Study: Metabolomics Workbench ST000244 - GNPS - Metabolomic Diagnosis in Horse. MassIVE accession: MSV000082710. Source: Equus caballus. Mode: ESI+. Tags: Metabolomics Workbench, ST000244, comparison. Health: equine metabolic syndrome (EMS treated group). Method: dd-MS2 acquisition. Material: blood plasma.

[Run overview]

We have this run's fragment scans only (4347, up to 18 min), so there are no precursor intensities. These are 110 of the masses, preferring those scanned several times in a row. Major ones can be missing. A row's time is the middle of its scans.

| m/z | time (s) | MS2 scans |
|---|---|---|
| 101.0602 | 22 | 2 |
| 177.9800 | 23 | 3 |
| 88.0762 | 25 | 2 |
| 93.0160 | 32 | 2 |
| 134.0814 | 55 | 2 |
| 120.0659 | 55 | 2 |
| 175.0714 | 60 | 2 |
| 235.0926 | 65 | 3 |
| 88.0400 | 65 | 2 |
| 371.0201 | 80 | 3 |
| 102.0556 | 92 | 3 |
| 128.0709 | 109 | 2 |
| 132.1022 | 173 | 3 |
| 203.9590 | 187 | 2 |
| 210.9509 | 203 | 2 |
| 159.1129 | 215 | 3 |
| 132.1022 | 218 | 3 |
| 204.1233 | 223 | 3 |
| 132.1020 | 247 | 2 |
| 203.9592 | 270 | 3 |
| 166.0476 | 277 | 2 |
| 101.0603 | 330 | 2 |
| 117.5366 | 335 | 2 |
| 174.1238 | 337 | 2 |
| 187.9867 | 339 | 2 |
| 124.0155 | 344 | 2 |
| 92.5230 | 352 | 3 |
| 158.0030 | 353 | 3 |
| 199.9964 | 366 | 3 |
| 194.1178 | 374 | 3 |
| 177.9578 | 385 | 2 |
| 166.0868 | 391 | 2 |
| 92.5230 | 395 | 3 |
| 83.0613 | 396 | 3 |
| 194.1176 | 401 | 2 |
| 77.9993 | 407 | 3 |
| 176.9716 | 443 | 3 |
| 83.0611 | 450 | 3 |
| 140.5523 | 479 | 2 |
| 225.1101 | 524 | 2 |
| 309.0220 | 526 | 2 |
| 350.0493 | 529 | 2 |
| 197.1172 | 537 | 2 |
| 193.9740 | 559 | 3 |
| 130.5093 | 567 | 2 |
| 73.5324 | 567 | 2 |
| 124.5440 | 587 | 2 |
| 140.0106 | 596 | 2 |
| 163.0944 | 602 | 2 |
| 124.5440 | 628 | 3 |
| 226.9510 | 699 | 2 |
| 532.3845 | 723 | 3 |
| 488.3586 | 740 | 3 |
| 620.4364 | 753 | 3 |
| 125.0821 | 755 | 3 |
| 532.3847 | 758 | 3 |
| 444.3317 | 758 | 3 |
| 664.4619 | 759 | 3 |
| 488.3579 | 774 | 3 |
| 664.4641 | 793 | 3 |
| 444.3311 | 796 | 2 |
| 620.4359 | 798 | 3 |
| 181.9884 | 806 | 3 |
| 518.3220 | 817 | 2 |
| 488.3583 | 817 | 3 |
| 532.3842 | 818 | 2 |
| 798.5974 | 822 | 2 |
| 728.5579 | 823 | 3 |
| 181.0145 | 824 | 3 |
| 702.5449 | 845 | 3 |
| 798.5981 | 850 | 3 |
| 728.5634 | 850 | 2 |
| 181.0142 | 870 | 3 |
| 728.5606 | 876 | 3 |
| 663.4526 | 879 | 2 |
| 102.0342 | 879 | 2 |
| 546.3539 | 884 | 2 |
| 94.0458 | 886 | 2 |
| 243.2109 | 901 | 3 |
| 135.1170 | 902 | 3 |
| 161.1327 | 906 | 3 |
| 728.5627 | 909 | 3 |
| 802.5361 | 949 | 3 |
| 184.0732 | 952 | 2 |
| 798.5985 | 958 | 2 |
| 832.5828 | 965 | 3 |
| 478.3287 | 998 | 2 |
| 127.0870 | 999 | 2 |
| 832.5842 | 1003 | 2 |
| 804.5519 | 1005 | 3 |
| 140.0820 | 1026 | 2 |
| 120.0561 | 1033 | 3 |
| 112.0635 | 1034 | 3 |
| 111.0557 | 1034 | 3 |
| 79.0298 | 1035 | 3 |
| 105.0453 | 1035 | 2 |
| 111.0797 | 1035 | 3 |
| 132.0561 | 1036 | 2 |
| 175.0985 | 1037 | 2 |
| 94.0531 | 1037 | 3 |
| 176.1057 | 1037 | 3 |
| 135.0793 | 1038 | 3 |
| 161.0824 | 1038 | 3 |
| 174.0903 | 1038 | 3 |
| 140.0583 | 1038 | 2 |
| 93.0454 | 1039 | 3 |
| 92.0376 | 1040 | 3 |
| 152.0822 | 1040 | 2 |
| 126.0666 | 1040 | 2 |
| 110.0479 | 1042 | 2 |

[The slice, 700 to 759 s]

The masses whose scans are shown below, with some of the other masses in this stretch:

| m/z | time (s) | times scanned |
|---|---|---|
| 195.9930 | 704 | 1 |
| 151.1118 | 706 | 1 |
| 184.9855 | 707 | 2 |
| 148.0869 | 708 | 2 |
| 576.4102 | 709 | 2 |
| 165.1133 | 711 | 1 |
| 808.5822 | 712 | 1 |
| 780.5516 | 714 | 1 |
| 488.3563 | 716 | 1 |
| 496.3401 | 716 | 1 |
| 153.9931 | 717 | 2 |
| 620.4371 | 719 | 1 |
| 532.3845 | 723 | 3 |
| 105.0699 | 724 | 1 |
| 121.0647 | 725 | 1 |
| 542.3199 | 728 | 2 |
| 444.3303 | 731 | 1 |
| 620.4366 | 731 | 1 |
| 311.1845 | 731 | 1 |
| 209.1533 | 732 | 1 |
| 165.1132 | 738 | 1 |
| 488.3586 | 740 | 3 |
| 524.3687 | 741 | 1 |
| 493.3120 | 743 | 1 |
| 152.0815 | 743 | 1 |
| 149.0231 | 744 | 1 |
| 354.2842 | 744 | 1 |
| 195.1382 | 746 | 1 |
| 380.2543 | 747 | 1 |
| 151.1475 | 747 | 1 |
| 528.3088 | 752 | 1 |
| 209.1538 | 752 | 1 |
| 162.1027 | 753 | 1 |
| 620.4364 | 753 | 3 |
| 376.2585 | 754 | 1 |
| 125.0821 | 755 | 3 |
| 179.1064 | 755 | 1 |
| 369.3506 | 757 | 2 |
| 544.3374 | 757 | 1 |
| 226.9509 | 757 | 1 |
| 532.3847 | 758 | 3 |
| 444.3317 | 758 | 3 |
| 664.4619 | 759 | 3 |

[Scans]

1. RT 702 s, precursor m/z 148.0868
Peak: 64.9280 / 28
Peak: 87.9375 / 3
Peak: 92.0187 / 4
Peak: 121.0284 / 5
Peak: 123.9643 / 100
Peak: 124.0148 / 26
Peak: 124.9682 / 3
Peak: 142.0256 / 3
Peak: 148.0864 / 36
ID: Best ion formula, uncertain: C8H10N3+. This ion alone may not settle the call. Much of the strong signal is not assigned to this ion.

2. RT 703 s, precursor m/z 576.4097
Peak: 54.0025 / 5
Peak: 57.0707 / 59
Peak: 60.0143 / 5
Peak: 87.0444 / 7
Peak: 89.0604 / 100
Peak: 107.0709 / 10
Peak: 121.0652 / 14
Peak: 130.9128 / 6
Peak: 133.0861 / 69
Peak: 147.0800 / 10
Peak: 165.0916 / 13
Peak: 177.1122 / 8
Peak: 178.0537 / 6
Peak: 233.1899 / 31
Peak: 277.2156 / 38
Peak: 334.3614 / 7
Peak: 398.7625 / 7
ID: Tentatively Anapoe-X-114, CC(C)(C)CC(C)(C)c1ccc(OCCOCCOCCOCCOCCOCCOCCOCCO)cc1 (C30H54O9, [M+NH4]+). Estimated probability 0.51.
Fragment ions: 57.0707 C4H9+; 87.0444 C4H7O2+; 89.0604 C4H9O2+; 107.0709 C4H11O3+; 121.0652 C8H9O+; 133.0861 C6H13O3+; 147.0800 C10H11O+; 165.0916 C10H13O2+; 177.1122 C8H17O4+; 233.1899 C16H25O+; 277.2156 C18H29O2+
Candidates for C30H54O9 [M+NH4]+, with the chance of each: Anapoe-X-114, CC(C)(C)CC(C)(C)c1ccc(OCCOCCOCCOCCOCCOCCOCCOCCO)cc1, p=0.51; CCCCCCCCc1ccc(OCCOCCOCCOCCOCCOCCOCCOCCO)cc1, p=0.11; something else, p=0.38

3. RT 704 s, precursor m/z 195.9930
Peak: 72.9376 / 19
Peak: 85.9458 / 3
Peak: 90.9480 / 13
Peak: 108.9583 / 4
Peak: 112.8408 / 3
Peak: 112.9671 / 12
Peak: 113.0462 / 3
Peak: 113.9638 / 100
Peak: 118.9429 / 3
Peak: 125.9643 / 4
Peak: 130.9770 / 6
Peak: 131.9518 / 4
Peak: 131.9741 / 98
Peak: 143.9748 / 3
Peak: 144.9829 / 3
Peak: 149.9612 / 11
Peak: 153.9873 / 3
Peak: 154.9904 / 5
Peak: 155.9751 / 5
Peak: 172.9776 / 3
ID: Likely inorganic or metal-containing ion. Estimated probability 0.80.

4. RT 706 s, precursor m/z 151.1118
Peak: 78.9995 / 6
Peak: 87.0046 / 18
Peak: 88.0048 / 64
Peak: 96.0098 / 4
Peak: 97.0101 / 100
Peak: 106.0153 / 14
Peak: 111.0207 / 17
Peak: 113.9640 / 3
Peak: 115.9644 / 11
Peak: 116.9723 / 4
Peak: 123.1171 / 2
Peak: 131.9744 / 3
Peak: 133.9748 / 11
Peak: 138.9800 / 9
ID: Best ion formula, uncertain: C10H15O+. This spectrum alone may not be enough to confirm it. Much of the strong signal is not assigned to this ion.

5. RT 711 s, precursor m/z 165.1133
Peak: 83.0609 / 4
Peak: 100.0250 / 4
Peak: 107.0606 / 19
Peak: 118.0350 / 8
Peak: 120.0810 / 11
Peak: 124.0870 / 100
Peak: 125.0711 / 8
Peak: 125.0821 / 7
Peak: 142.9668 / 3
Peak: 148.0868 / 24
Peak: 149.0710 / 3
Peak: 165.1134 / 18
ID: Composition C8H13N4+; not identified further. Estimated probability 1.00.
Fragment ions: 107.0606 C6H7N2+ loss of C2H6N2; 124.0870 C6H10N3+ loss of C2H3N; 125.0821 C5H9N4+ loss of C3H4; 148.0868 C8H10N3+ loss of NH3; 165.1134 C8H13N4+ precursor

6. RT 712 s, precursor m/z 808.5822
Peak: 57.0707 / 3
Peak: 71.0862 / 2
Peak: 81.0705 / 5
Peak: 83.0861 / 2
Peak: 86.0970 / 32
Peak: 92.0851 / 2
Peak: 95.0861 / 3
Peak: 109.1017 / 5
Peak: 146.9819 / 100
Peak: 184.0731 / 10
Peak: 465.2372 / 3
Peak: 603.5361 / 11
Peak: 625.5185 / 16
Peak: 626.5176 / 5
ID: Likely formula C44H84NO8P ([M+Na]+, ion C44H84NNaO8P+). Estimated probability 0.81. Class: Glycerophospholipids.
Fragment ions: 81.0705 C6H9+; 86.0970 C5H12N+; 109.1017 C8H13+; 146.9819 C2H5NaO4P+

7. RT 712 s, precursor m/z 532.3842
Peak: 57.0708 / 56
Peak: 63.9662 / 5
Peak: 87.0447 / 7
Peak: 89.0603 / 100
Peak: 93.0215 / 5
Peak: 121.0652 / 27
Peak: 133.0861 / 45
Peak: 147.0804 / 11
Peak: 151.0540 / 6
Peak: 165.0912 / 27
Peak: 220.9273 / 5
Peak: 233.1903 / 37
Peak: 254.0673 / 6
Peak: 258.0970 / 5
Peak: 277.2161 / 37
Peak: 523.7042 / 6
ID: Likely CC(C)(C)CC(C)(C)c1ccc(OCCOCCOCCOCCOCCOCCOCCO)cc1 (C28H50O8, [M+NH4]+). Estimated probability 0.77. Class: Benzene and substituted derivatives.
Fragment ions: 57.0708 C4H9+ (piece *C(C)(C)C); 87.0447 C4H7O2+; 121.0652 C8H9O+; 147.0804 C10H11O+; 151.0540 C12H7+; 165.0912 C10H13O2+; 233.1903 C16H25O+ (piece *CCOc1ccc(C(C)(C)CC(C)(C)C)cc1); 258.0970 C11H16NO6+; 277.2161 C18H29O2+ (piece *CCOCCOc1ccc(C(C)(C)CC(C)(C)C)cc1)
Candidates for C28H50O8 [M+NH4]+, with the chance of each: CC(C)(C)CC(C)(C)c1ccc(OCCOCCOCCOCCOCCOCCOCCO)cc1, p=0.77; something else, p=0.23

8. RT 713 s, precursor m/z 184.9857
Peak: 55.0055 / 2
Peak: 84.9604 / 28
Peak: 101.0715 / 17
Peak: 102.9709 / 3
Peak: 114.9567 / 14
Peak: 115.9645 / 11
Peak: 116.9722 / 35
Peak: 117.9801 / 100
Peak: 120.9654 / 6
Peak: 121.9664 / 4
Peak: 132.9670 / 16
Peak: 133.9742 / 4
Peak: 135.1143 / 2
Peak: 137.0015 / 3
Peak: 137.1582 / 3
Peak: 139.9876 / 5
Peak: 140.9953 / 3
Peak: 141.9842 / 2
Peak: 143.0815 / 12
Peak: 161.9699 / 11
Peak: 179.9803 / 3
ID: Likely inorganic or metal-containing ion. Estimated probability 0.80.

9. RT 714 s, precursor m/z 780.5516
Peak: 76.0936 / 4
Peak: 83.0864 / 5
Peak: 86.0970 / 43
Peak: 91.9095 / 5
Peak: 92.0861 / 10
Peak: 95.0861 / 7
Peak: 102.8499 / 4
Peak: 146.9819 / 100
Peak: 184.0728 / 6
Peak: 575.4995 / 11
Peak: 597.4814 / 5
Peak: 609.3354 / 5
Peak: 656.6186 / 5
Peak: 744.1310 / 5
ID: Likely formula C42H80NO8P ([M+Na]+, ion C42H80NNaO8P+). Estimated probability 0.74. Class: Glycerophospholipids.
Fragment ions: 83.0864 C6H11+; 86.0970 C5H12N+; 95.0861 C7H11+; 146.9819 C2H5NaO4P+

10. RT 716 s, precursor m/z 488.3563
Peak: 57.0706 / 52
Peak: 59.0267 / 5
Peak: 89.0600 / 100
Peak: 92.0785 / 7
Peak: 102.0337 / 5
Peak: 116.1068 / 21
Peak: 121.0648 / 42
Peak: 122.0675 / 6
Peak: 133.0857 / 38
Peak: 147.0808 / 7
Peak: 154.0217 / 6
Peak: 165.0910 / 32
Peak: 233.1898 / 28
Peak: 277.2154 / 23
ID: Composition C26H50NO7+; not identified further. Estimated probability 1.00. Class: Benzene and substituted derivatives.
Fragment ions: 57.0706 C4H9+; 121.0648 C8H9O+; 147.0808 C10H11O+; 165.0910 C10H13O2+; 233.1898 C16H25O+

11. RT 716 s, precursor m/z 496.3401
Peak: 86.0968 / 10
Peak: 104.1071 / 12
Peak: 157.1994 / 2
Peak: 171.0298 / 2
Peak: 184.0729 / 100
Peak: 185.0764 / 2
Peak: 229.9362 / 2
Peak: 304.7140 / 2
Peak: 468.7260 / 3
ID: LPC 16:0, C24H50NO7P, [M+H]+; lysophosphatidylcholine by its class-specific fragments.
Fragment ions: 86.0968 C5H12N+; 104.1071 C5H14NO+; 184.0729 C5H15NO4P+

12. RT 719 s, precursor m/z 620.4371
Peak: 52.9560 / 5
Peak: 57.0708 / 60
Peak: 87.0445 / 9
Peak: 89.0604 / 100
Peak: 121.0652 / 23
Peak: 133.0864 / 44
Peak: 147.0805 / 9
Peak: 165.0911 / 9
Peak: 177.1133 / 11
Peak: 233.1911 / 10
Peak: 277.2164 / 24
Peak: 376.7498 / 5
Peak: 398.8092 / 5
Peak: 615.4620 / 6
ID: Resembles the [M+NH4]+ spectrum of Nonoxynol-9 (CCCCCCCCCc1ccc(OCCOCCOCCOCCOCCOCCOCCOCCOCCO)cc1, m/z 634.4525); the precursor differs by -CH2. Formula C32H58O10, [M+NH4]+. Suggests one CH2 fewer (demethylated form or lower homolog). The link is tentative.
Fragment ions: 57.0708 C4H9+; 87.0445 C4H7O2+; 89.0604 C4H9O2+; 121.0652 C8H9O+; 133.0864 C6H13O3+; 147.0805 C10H11O+; 165.0911 C10H13O2+; 177.1133 C8H17O4+; 233.1911 C16H25O+; 277.2164 C18H29O2+

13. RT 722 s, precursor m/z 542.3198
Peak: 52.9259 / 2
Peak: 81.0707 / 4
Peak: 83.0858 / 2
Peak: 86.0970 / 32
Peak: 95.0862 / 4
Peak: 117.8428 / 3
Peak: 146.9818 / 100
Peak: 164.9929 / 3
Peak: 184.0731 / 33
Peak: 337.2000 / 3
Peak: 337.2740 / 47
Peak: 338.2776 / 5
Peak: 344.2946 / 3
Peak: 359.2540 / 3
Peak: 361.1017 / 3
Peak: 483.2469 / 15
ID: Likely formula C26H50NO7P ([M+Na]+, ion C26H50NNaO7P+). Estimated probability 0.95. Class: Glycerophospholipids.
Fragment ions: 81.0707 C6H9+; 86.0970 C5H12N+; 146.9818 C2H5NaO4P+; 483.2469 C23H41NaO7P+ loss of C3H9N

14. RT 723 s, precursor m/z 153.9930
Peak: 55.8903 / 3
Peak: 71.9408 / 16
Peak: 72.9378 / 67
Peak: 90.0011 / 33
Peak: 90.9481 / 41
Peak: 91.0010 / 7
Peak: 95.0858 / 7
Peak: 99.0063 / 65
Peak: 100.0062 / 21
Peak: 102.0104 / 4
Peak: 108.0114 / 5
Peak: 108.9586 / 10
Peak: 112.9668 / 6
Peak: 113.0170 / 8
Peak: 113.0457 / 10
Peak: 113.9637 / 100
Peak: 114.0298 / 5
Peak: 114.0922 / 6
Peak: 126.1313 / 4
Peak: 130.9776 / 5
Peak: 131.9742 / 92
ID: Likely inorganic or metal-containing ion. A better scan would help confirm this. Estimated probability 0.70.

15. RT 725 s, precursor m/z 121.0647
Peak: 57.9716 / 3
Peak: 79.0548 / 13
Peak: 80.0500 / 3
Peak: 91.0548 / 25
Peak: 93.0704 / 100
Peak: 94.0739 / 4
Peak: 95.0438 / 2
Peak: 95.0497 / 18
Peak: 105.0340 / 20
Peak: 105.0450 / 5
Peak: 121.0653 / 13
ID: Composition C8H9O+; not identified further. Estimated probability 1.00. Class: Benzene and substituted derivatives. Possibly formed in the source.
Fragment ions: 79.0548 C6H7+ loss of C2H2O; 91.0548 C7H7+ loss of CH2O; 93.0704 C7H9+ loss of CO; 95.0497 C6H7O+ loss of C2H2; 105.0340 C7H5O+ loss of CH4; 121.0653 C8H9O+ precursor

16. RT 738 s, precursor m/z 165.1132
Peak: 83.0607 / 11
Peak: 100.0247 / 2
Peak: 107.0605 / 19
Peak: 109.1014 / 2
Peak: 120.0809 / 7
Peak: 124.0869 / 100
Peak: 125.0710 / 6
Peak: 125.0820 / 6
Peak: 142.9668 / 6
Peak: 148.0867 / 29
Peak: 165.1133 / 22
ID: Composition C8H13N4+; not identified further. Estimated probability 1.00.
Fragment ions: 83.0607 C4H7N2+ loss of C4H6N2; 107.0605 C6H7N2+ loss of C2H6N2; 124.0869 C6H10N3+ loss of C2H3N; 125.0820 C5H9N4+ loss of C3H4; 148.0867 C8H10N3+ loss of NH3; 165.1133 C8H13N4+ precursor

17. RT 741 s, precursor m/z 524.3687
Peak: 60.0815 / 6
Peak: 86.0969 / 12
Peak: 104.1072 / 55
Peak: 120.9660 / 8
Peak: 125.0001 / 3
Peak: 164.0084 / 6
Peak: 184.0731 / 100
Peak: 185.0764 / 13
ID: [M+H]+ of LPC 18:0, C26H54NO7P (rule-based lipid annotation). The spectrum gives chain length, not branching or attachment site.
Fragment ions: 60.0815 C3H10N+; 86.0969 C5H12N+; 104.1072 C5H14NO+; 184.0731 C5H15NO4P+

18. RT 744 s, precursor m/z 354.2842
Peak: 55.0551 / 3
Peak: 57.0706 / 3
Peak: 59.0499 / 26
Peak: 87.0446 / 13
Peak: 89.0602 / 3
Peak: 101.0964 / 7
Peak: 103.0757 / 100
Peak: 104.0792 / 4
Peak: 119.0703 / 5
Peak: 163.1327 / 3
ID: Likely formula C17H36O6 ([M+NH4]+, ion C17H40NO6+). Estimated probability 0.95. Class: Organooxygen compounds.
Fragment ions: 59.0499 C3H7O+; 87.0446 C4H7O2+; 101.0964 C6H13O+; 103.0757 C5H11O2+; 119.0703 C5H11O3+
Candidates for C17H36O6 [M+NH4]+, with the chance of each: CCCCOCCOCCOCOCCOCCOCCCC, p=0.42; something else, p=0.58

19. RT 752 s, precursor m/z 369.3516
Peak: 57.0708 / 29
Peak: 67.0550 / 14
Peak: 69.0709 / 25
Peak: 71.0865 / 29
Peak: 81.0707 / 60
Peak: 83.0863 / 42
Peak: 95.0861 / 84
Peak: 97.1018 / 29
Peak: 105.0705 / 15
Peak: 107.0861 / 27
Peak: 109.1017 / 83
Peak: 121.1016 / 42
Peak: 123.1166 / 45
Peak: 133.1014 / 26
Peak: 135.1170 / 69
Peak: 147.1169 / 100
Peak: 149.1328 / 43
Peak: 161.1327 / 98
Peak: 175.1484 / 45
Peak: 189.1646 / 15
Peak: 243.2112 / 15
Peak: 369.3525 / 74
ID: Composition C27H45+; not identified further. Estimated probability 1.00.
Fragment ions: 57.0708 C4H9+; 67.0550 C5H7+; 69.0709 C5H9+; 71.0865 C5H11+; 81.0707 C6H9+; 83.0863 C6H11+; 95.0861 C7H11+; 97.1018 C7H13+; 105.0705 C8H9+; 107.0861 C8H11+; 109.1017 C8H13+; 121.1016 C9H13+; 123.1166 C9H15+; 133.1014 C10H13+; 135.1170 C10H15+; 147.1169 C11H15+; 149.1328 C11H17+; 161.1327 C12H17+; 175.1484 C13H19+; 189.1646 C14H21+; 243.2112 C18H27+; 369.3525 C27H45+ precursor

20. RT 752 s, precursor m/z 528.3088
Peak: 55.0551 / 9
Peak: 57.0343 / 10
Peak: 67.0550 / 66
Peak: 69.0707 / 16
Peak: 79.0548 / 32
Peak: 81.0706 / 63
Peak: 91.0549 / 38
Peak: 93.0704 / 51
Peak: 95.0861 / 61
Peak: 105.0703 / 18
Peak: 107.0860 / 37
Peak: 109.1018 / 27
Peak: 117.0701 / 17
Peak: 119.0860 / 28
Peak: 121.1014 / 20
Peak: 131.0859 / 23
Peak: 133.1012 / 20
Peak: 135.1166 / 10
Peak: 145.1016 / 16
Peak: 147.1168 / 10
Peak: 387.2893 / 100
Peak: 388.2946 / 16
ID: Lipid: LPE 22:5 (C27H46NO7P, [M+H]+). The chain is known only by its carbons and double bonds.
Fragment ions: 55.0551 C4H7+; 57.0343 C3H5O+; 67.0550 C5H7+; 69.0707 C5H9+; 79.0548 C6H7+; 81.0706 C6H9+; 91.0549 C7H7+; 93.0704 C7H9+; 95.0861 C7H11+; 105.0703 C8H9+; 107.0860 C8H11+; 109.1018 C8H13+; 117.0701 C9H9+; 119.0860 C9H11+; 121.1014 C9H13+; 131.0859 C10H11+; 133.1012 C10H13+; 135.1166 C10H15+; 145.1016 C11H13+; 147.1168 C11H15+; 387.2893 C25H39O3+

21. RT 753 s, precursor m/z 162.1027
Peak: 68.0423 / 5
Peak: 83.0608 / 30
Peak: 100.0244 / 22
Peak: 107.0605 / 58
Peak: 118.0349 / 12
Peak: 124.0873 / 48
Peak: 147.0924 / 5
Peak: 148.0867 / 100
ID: Composition C9H12N3+; not identified further. Estimated probability 0.92.
Fragment ions: 83.0608 C4H7N2+ loss of C5H5N; 107.0605 C6H7N2+ loss of C3H5N; 124.0873 C6H10N3+ loss of C3H2; 148.0867 C8H10N3+ loss of CH2

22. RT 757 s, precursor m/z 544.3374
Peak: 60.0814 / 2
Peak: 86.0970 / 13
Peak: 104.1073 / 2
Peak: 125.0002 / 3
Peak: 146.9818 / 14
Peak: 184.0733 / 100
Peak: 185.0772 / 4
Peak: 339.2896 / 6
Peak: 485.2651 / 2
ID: Composition C26H52NNaO7P+; not identified further. Estimated probability 0.95.
Fragment ions: 86.0970 C5H12N+; 146.9818 C2H5NaO4P+

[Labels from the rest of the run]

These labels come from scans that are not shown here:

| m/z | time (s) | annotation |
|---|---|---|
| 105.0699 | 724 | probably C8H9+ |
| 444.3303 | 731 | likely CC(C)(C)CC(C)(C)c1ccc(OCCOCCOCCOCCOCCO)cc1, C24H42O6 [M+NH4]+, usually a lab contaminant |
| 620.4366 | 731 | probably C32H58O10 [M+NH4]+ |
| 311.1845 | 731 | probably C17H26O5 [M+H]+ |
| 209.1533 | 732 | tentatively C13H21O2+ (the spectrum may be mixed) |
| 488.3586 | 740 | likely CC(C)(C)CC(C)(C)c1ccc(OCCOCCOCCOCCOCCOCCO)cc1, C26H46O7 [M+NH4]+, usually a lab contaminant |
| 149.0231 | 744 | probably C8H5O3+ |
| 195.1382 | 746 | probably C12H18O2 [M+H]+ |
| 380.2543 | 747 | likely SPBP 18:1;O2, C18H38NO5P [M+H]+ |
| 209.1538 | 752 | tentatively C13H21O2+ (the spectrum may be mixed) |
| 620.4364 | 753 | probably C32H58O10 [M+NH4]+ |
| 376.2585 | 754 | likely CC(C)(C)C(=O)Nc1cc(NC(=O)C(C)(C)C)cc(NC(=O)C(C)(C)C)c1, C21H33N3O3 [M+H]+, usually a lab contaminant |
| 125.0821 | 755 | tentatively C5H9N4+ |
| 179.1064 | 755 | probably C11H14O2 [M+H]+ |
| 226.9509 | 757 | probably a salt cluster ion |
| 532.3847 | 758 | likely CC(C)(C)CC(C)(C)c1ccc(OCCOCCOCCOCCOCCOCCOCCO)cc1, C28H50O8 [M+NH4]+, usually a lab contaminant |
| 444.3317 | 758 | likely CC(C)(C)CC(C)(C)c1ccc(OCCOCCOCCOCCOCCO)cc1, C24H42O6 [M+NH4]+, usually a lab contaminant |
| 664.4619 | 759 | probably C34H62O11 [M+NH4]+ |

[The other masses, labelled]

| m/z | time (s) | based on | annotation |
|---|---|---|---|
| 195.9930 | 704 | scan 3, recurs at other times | probably an inorganic or metal-containing ion (perhaps background, or a peak's tail) |
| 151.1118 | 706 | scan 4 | tentatively C10H15O+ (the spectrum may be mixed) |
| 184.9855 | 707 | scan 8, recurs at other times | probably an inorganic or metal-containing ion (perhaps background, or a peak's tail) |
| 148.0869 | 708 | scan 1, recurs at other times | tentatively C8H10N3+ (the spectrum may be mixed) (perhaps background, or a peak's tail) |
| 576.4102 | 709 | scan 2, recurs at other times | tentatively Anapoe-X-114, C30H54O9 [M+NH4]+, usually a lab contaminant (perhaps background, or a peak's tail) |
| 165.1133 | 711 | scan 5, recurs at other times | C8H13N4+ (perhaps background, or a peak's tail) |
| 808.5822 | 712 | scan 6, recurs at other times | probably C44H84NO8P [M+Na]+ (perhaps background, or a peak's tail) |
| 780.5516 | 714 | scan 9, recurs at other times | probably C42H80NO8P [M+Na]+ (perhaps background, or a peak's tail) |
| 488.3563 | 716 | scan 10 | C26H50NO7+ |
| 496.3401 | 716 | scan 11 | LPC 16:0, C24H50NO7P [M+H]+ |
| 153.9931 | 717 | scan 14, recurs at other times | probably an inorganic or metal-containing ion (perhaps background, or a peak's tail) |
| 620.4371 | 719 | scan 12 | probably C32H58O10 [M+NH4]+ |
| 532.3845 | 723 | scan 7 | likely CC(C)(C)CC(C)(C)c1ccc(OCCOCCOCCOCCOCCOCCOCCO)cc1, C28H50O8 [M+NH4]+, usually a lab contaminant |
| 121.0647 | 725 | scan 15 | C8H9O+ |
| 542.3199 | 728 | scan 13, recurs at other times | probably C26H50NO7P [M+Na]+ (perhaps background, or a peak's tail) |
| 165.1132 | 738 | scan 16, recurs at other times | C8H13N4+ (perhaps background, or a peak's tail) |
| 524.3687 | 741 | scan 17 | LPC 18:0, C26H54NO7P [M+H]+ |
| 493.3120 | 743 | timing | probably [M+Na]+ of the molecule that gives 488.3586 (C26H46O7), usually a lab contaminant |
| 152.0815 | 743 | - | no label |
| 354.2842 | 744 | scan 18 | probably C17H36O6 [M+NH4]+ |
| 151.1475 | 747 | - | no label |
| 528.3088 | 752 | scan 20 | LPE 22:5, C27H46NO7P [M+H]+ |
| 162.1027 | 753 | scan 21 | C9H12N3+ |
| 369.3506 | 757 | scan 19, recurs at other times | C27H45+ (perhaps background, or a peak's tail) |
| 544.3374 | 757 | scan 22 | C26H52NNaO7P+ |

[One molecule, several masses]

- At 740 s, 2 masses probably come from one molecule, likely CC(C)(C)CC(C)(C)c1ccc(OCCOCCOCCOCCOCCOCCO)cc1 (C26H46O7), usually a lab contaminant: 488.3586 [M+NH4]+ and 493.3120 [M+Na]+.